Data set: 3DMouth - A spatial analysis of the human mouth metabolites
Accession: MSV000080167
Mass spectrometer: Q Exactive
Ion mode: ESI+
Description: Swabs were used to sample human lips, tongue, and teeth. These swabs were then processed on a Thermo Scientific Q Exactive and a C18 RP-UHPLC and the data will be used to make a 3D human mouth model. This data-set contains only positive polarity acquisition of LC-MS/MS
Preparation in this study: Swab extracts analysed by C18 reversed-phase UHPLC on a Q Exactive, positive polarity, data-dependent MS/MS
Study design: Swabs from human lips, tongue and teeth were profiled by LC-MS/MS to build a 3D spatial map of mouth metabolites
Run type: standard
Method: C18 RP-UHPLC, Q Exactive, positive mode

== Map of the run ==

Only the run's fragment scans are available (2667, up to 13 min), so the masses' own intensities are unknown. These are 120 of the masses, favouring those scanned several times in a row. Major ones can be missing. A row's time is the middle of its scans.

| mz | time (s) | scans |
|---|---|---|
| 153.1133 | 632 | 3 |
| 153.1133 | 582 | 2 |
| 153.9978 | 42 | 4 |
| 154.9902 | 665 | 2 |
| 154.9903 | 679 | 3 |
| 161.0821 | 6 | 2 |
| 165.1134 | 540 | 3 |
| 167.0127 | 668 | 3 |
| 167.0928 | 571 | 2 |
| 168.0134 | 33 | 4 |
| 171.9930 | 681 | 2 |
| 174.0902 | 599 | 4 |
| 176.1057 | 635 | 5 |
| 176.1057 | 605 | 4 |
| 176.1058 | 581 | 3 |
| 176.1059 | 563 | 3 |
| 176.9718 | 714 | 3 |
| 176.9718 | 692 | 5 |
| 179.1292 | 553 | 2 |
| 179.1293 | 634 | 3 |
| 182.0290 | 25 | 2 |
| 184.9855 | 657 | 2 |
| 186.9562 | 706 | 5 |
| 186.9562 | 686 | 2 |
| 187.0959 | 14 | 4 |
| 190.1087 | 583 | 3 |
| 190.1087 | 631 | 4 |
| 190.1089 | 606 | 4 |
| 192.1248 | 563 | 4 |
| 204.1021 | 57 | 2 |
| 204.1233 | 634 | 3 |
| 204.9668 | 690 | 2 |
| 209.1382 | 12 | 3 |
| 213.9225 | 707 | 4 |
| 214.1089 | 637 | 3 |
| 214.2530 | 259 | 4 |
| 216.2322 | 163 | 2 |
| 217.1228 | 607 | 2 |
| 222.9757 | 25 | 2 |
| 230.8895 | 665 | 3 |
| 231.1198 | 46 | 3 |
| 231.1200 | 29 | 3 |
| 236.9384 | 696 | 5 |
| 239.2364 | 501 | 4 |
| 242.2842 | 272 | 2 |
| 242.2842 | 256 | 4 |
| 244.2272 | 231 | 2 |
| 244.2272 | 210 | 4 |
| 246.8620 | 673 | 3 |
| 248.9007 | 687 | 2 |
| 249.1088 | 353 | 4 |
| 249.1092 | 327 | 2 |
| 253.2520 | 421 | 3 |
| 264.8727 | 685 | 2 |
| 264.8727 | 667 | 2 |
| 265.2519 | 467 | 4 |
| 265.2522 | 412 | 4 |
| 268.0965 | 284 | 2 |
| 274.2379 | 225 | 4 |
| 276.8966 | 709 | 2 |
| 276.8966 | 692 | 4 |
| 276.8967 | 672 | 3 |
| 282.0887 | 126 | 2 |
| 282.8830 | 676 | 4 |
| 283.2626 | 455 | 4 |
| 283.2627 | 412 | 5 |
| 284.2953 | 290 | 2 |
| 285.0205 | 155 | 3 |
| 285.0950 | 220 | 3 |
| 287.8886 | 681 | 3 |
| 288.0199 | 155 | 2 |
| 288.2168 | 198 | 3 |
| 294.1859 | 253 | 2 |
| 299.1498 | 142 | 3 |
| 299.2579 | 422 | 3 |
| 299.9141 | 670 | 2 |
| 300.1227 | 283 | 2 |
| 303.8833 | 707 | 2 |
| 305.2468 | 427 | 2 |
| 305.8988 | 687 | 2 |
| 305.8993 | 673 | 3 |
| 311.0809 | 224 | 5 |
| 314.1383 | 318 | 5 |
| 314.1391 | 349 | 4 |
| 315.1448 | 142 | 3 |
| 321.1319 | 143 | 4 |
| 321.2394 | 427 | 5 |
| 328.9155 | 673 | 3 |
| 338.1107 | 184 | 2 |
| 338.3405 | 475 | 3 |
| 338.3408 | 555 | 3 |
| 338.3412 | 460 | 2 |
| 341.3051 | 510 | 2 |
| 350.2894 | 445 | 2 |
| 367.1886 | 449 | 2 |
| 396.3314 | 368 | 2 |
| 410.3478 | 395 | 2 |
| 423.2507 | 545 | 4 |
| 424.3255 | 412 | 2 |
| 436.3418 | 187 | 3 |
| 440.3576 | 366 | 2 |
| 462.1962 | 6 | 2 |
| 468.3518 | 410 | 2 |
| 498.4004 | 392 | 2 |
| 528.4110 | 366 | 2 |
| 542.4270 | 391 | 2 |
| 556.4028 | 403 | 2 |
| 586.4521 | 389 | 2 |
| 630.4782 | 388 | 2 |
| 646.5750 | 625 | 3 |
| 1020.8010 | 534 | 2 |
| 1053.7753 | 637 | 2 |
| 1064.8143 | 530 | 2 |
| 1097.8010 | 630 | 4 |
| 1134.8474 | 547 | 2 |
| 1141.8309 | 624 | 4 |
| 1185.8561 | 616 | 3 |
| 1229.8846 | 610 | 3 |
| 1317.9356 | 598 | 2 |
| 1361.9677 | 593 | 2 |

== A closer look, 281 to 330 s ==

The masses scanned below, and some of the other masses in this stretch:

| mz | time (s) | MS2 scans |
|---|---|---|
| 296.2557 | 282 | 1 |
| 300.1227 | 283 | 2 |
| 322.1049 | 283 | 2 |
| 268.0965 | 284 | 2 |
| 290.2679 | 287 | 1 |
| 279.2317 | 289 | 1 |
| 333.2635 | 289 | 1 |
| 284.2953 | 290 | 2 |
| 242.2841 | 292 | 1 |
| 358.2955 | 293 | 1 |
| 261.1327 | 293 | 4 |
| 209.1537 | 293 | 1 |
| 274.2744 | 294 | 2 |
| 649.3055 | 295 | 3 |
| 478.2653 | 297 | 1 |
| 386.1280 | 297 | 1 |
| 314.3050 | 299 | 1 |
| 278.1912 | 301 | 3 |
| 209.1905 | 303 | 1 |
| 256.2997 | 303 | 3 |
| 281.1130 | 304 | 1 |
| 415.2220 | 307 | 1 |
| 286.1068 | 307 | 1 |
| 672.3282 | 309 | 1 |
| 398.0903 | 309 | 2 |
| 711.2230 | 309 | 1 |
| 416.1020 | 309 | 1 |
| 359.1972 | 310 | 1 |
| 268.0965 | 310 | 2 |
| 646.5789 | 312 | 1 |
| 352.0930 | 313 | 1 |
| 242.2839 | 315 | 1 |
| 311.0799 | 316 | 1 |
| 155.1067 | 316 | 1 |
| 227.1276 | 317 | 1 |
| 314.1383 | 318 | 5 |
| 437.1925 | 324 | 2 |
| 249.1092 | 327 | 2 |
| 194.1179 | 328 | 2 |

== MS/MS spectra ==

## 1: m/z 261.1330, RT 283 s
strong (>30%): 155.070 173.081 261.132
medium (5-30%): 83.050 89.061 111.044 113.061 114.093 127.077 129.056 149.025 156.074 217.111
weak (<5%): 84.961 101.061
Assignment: Likely magnesium adduct ion: MgC12H19N3O2+.

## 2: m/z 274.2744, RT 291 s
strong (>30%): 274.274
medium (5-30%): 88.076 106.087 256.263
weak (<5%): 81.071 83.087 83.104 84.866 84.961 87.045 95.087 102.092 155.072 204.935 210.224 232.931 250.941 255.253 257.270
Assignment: The ion is C16H36NO2+. This scan alone may not settle the call.
Annotated peaks: 81.071 = C6H9+; 83.087 = C6H11+; 87.045 = C4H7O2+; 95.087 = C7H11+; 210.224 = C14H28N+; 256.263 = C16H34NO+ (loss of H2O); 274.274 = C16H36NO2+ (precursor)

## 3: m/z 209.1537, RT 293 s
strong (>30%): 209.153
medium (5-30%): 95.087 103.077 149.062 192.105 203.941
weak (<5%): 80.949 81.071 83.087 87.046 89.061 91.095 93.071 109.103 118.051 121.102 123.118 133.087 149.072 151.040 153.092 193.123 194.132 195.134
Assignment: The ion is C13H21O2+. This scan alone may not settle the call.
Annotated peaks: 81.071 = C6H9+ (loss of C7H12O2); 83.087 = C6H11+ (loss of C7H10O2); 87.046 = C4H7O2+ (loss of C9H14); 93.071 = C7H9+ (loss of C6H12O2); 95.087 = C7H11+ (loss of C6H10O2); 103.077 = C5H11O2+ (loss of C8H10); 109.103 = C8H13+ (loss of C5H8O2); 121.102 = C9H13+ (loss of C4H8O2); 123.118 = C9H15+ (loss of C4H6O2); 153.092 = C9H13O2+ (loss of C4H8); 193.123 = C12H17O2+ (loss of CH4); 209.153 = C13H21O2+ (precursor)

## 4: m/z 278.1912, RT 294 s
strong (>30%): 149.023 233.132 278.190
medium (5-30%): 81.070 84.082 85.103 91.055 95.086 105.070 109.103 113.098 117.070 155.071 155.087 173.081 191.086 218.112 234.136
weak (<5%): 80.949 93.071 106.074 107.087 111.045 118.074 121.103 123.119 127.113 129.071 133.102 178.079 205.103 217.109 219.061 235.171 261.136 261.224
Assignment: The ion is C20H24N+. Likely class: Dibenzocycloheptenes.
Annotated peaks: 81.070 = C6H9+ (loss of C14H15N); 84.082 = C5H10N+ (loss of C15H14); 85.103 = C6H13+ (loss of C14H11N); 91.055 = C7H7+ (loss of C13H17N); 93.071 = C7H9+ (loss of C13H15N); 95.086 = C7H11+ (loss of C13H13N); 105.070 = C8H9+ (loss of C12H15N); 107.087 = C8H11+ (loss of C12H13N); 109.103 = C8H13+ (loss of C12H11N); 117.070 = C9H9+ (loss of C11H15N); 121.103 = C9H13+ (loss of C11H11N); 123.119 = C9H15+ (loss of C11H9N); 129.071 = C10H9+ (loss of C10H15N); 133.102 = C10H13+ (loss of C10H11N); 155.087 = C12H11+ (loss of C8H13N); 191.086 = C15H11+ (loss of C5H13N); 205.103 = C16H13+ (loss of C4H11N); 233.132 = C18H17+ (loss of C2H7N); 278.190 = C20H24N+ (precursor)

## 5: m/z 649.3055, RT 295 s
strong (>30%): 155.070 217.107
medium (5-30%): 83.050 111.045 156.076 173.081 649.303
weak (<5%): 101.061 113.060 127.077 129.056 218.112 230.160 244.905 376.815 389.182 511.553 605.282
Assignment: Tentative composition C30H49O15+.
Ranked candidates for C30H48O15 [M+H]+: O=C1CCCCC(=O)OCCOCCOC(=O)CCCCC(=O)OCCOCCOC(=O)CCCCC(=O)OCCOCCO1 (in silico), p=0.22; none of these, p=0.78
Annotated peaks: 83.050 = C5H7O+; 111.045 = C6H7O2+; 155.070 = C8H11O3+; 173.081 = C8H13O4+; 217.107 = C10H17O5+; 649.303 = C30H49O15+ (precursor)

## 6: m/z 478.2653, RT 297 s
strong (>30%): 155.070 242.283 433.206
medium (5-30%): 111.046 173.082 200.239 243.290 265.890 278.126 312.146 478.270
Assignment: The ion is C22H40NO10+. This scan alone may not settle the call.
Annotated peaks: 111.046 = C6H7O2+; 155.070 = C8H11O3+; 173.082 = C8H13O4+; 200.239 = C13H30N+; 242.283 = C16H36N+; 278.126 = C11H20NO7+; 433.206 = C20H33O10+ (loss of C2H7N); 478.270 = C22H40NO10+ (precursor)

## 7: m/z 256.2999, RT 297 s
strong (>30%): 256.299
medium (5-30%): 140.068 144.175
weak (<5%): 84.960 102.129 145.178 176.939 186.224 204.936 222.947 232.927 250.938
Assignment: The ion is C17H38N+. This scan alone may not settle the call.

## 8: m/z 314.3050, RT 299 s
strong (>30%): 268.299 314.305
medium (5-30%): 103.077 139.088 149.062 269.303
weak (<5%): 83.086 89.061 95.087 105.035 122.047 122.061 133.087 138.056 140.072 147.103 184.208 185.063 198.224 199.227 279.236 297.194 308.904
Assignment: C19H40NO2+; most likely C19H39NO2 as [M+H]+. No structure assigned. Likely class: Carboxylic acids and derivatives. This scan alone may not settle the call.
Ranked candidates for C19H39NO2 [M+H]+: CCCCCCCCCCCC(NCCCCCC)C(=O)O (in silico), p=0.11; none of these, p=0.89
Annotated peaks: 103.077 = C5H11O2+; 184.208 = C12H26N+ (loss of C7H14O2); 198.224 = C13H28N+ (loss of C6H12O2); 268.299 = C18H38N+ (loss of CH2O2); 314.305 = C19H40NO2+ (precursor)

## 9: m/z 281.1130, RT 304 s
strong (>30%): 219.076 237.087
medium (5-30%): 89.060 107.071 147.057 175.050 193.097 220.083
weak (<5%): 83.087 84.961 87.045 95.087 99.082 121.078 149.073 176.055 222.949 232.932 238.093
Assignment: Tentative formulas, best first: C13H17N2O5+, score 0.53. Top candidate: [M+H]+ of C13H16N2O5. Under C13H17N2O5+: assigned product ions: 237.087 C11H13N2O4+, 219.076 C11H11N2O3+, 193.097 C10H13N2O2+, 175.050 C9H7N2O2+, 147.057 C8H7N2O+, 107.071 C4H11O3+, 89.060 C4H9O2+.

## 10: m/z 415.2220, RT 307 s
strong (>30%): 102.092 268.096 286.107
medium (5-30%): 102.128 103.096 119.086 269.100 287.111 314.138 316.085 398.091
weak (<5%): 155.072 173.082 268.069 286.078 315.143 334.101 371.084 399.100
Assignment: Small ions: 102.128 C6H16N+. Tentative formulas, best first: C23H31N2O5+, score 0.09.

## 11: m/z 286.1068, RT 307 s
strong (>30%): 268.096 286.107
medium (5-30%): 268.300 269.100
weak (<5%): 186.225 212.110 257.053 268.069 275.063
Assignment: Tentatively Coumarin 343, O=C(O)c1cc2cc3c4c(c2oc1=O)CCCN4CCC3 (C16H15NO4, [M+H]+). This scan alone may not settle the call.
Ranked candidates for C16H15NO4 [M+H]+: Coumarin 343, O=C(O)c1cc2cc3c4c(c2oc1=O)CCCN4CCC3, p=0.69; none of these, p=0.31
Annotated peaks: 268.096 = C16H14NO3+ (loss of H2O); 286.107 = C16H16NO4+ (precursor)

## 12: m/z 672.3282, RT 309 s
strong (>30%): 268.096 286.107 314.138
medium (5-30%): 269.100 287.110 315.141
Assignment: Tentative composition C30H51NNaO14+. Another ion of the same compound would help confirm this.

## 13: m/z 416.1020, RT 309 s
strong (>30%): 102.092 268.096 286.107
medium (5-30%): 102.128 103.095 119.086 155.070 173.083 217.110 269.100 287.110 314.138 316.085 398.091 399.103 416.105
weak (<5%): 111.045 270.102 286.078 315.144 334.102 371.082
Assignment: Precursor loses H2O to 398.091. Small ions: 102.128 C6H16N+. Tentative formulas, best first: C17H24NO7P2+, score 0.20.

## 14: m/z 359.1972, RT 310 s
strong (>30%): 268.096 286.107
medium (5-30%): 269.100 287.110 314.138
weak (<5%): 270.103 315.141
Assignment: Tentative composition C20H27N2O4+. Much of the strong signal is not assigned to this ion.

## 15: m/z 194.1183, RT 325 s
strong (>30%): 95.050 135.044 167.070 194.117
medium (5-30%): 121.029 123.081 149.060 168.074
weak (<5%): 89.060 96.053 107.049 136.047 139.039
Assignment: The ion is C11H16NO2+.
Annotated peaks: 95.050 = C6H7O+ (loss of C5H9NO); 121.029 = C7H5O2+ (loss of C4H11N); 123.081 = C8H11O+ (loss of C3H5NO); 135.044 = C8H7O2+ (loss of C3H9N); 149.060 = C9H9O2+ (loss of C2H7N); 194.117 = C11H16NO2+ (precursor)

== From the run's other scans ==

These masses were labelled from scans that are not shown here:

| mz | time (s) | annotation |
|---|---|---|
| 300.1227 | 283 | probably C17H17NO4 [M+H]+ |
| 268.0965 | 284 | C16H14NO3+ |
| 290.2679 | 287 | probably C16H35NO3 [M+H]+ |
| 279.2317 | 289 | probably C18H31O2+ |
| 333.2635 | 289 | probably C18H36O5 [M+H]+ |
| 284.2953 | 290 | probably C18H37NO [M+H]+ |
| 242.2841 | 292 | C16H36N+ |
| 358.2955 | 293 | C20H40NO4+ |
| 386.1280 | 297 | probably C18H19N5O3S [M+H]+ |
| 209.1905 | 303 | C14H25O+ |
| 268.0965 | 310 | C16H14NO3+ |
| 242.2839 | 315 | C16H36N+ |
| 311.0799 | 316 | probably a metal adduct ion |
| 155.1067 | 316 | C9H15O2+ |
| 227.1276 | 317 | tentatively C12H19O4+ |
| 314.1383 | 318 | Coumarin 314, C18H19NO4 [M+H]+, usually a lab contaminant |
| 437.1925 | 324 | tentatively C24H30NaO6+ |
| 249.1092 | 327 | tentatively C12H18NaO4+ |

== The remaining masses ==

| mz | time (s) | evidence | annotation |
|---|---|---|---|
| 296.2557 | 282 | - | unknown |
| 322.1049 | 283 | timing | probably [M+Na]+ of the molecule that gives 300.1227 (C17H17NO4) |
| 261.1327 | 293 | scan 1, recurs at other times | probably a magnesium adduct ion (perhaps background, or a peak's tail) |
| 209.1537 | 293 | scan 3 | probably C13H21O2+ |
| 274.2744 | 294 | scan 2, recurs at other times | probably C16H36NO2+ (perhaps background, or a peak's tail) |
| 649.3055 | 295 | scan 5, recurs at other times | tentatively C30H49O15+ (perhaps background, or a peak's tail) |
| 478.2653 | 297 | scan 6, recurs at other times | probably C22H40NO10+ (perhaps background, or a peak's tail) |
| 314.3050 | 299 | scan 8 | probably C19H39NO2 [M+H]+ |
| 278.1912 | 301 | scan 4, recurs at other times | C20H24N+ (perhaps background, or a peak's tail) |
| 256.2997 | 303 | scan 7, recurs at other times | probably C17H38N+ (perhaps background, or a peak's tail) |
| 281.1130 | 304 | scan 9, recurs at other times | unknown (perhaps background, or a peak's tail) |
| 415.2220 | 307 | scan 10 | unknown |
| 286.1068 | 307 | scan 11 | tentatively Coumarin 343, C16H15NO4 [M+H]+, usually a lab contaminant |
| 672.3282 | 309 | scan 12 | tentatively C30H51NNaO14+ |
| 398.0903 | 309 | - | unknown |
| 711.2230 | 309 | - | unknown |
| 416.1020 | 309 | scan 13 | unknown |
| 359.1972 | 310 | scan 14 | tentatively C20H27N2O4+ (the spectrum may be mixed) |
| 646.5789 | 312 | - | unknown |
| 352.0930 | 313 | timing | probably [M+K]+ of the molecule that gives 314.1383 (Coumarin 314), usually a lab contaminant |
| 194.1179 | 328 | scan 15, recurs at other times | C11H16NO2+ (perhaps background, or a peak's tail) |

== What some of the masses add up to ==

- At 283 s, 2 masses probably come from one molecule, C17H17NO4: 300.1227 [M+H]+ and 322.1049 [M+Na]+.
- At 318 s, 2 masses probably come from one molecule, Coumarin 314 (C18H19NO4), usually a lab contaminant: 314.1383 [M+H]+ and 352.0930 [M+K]+.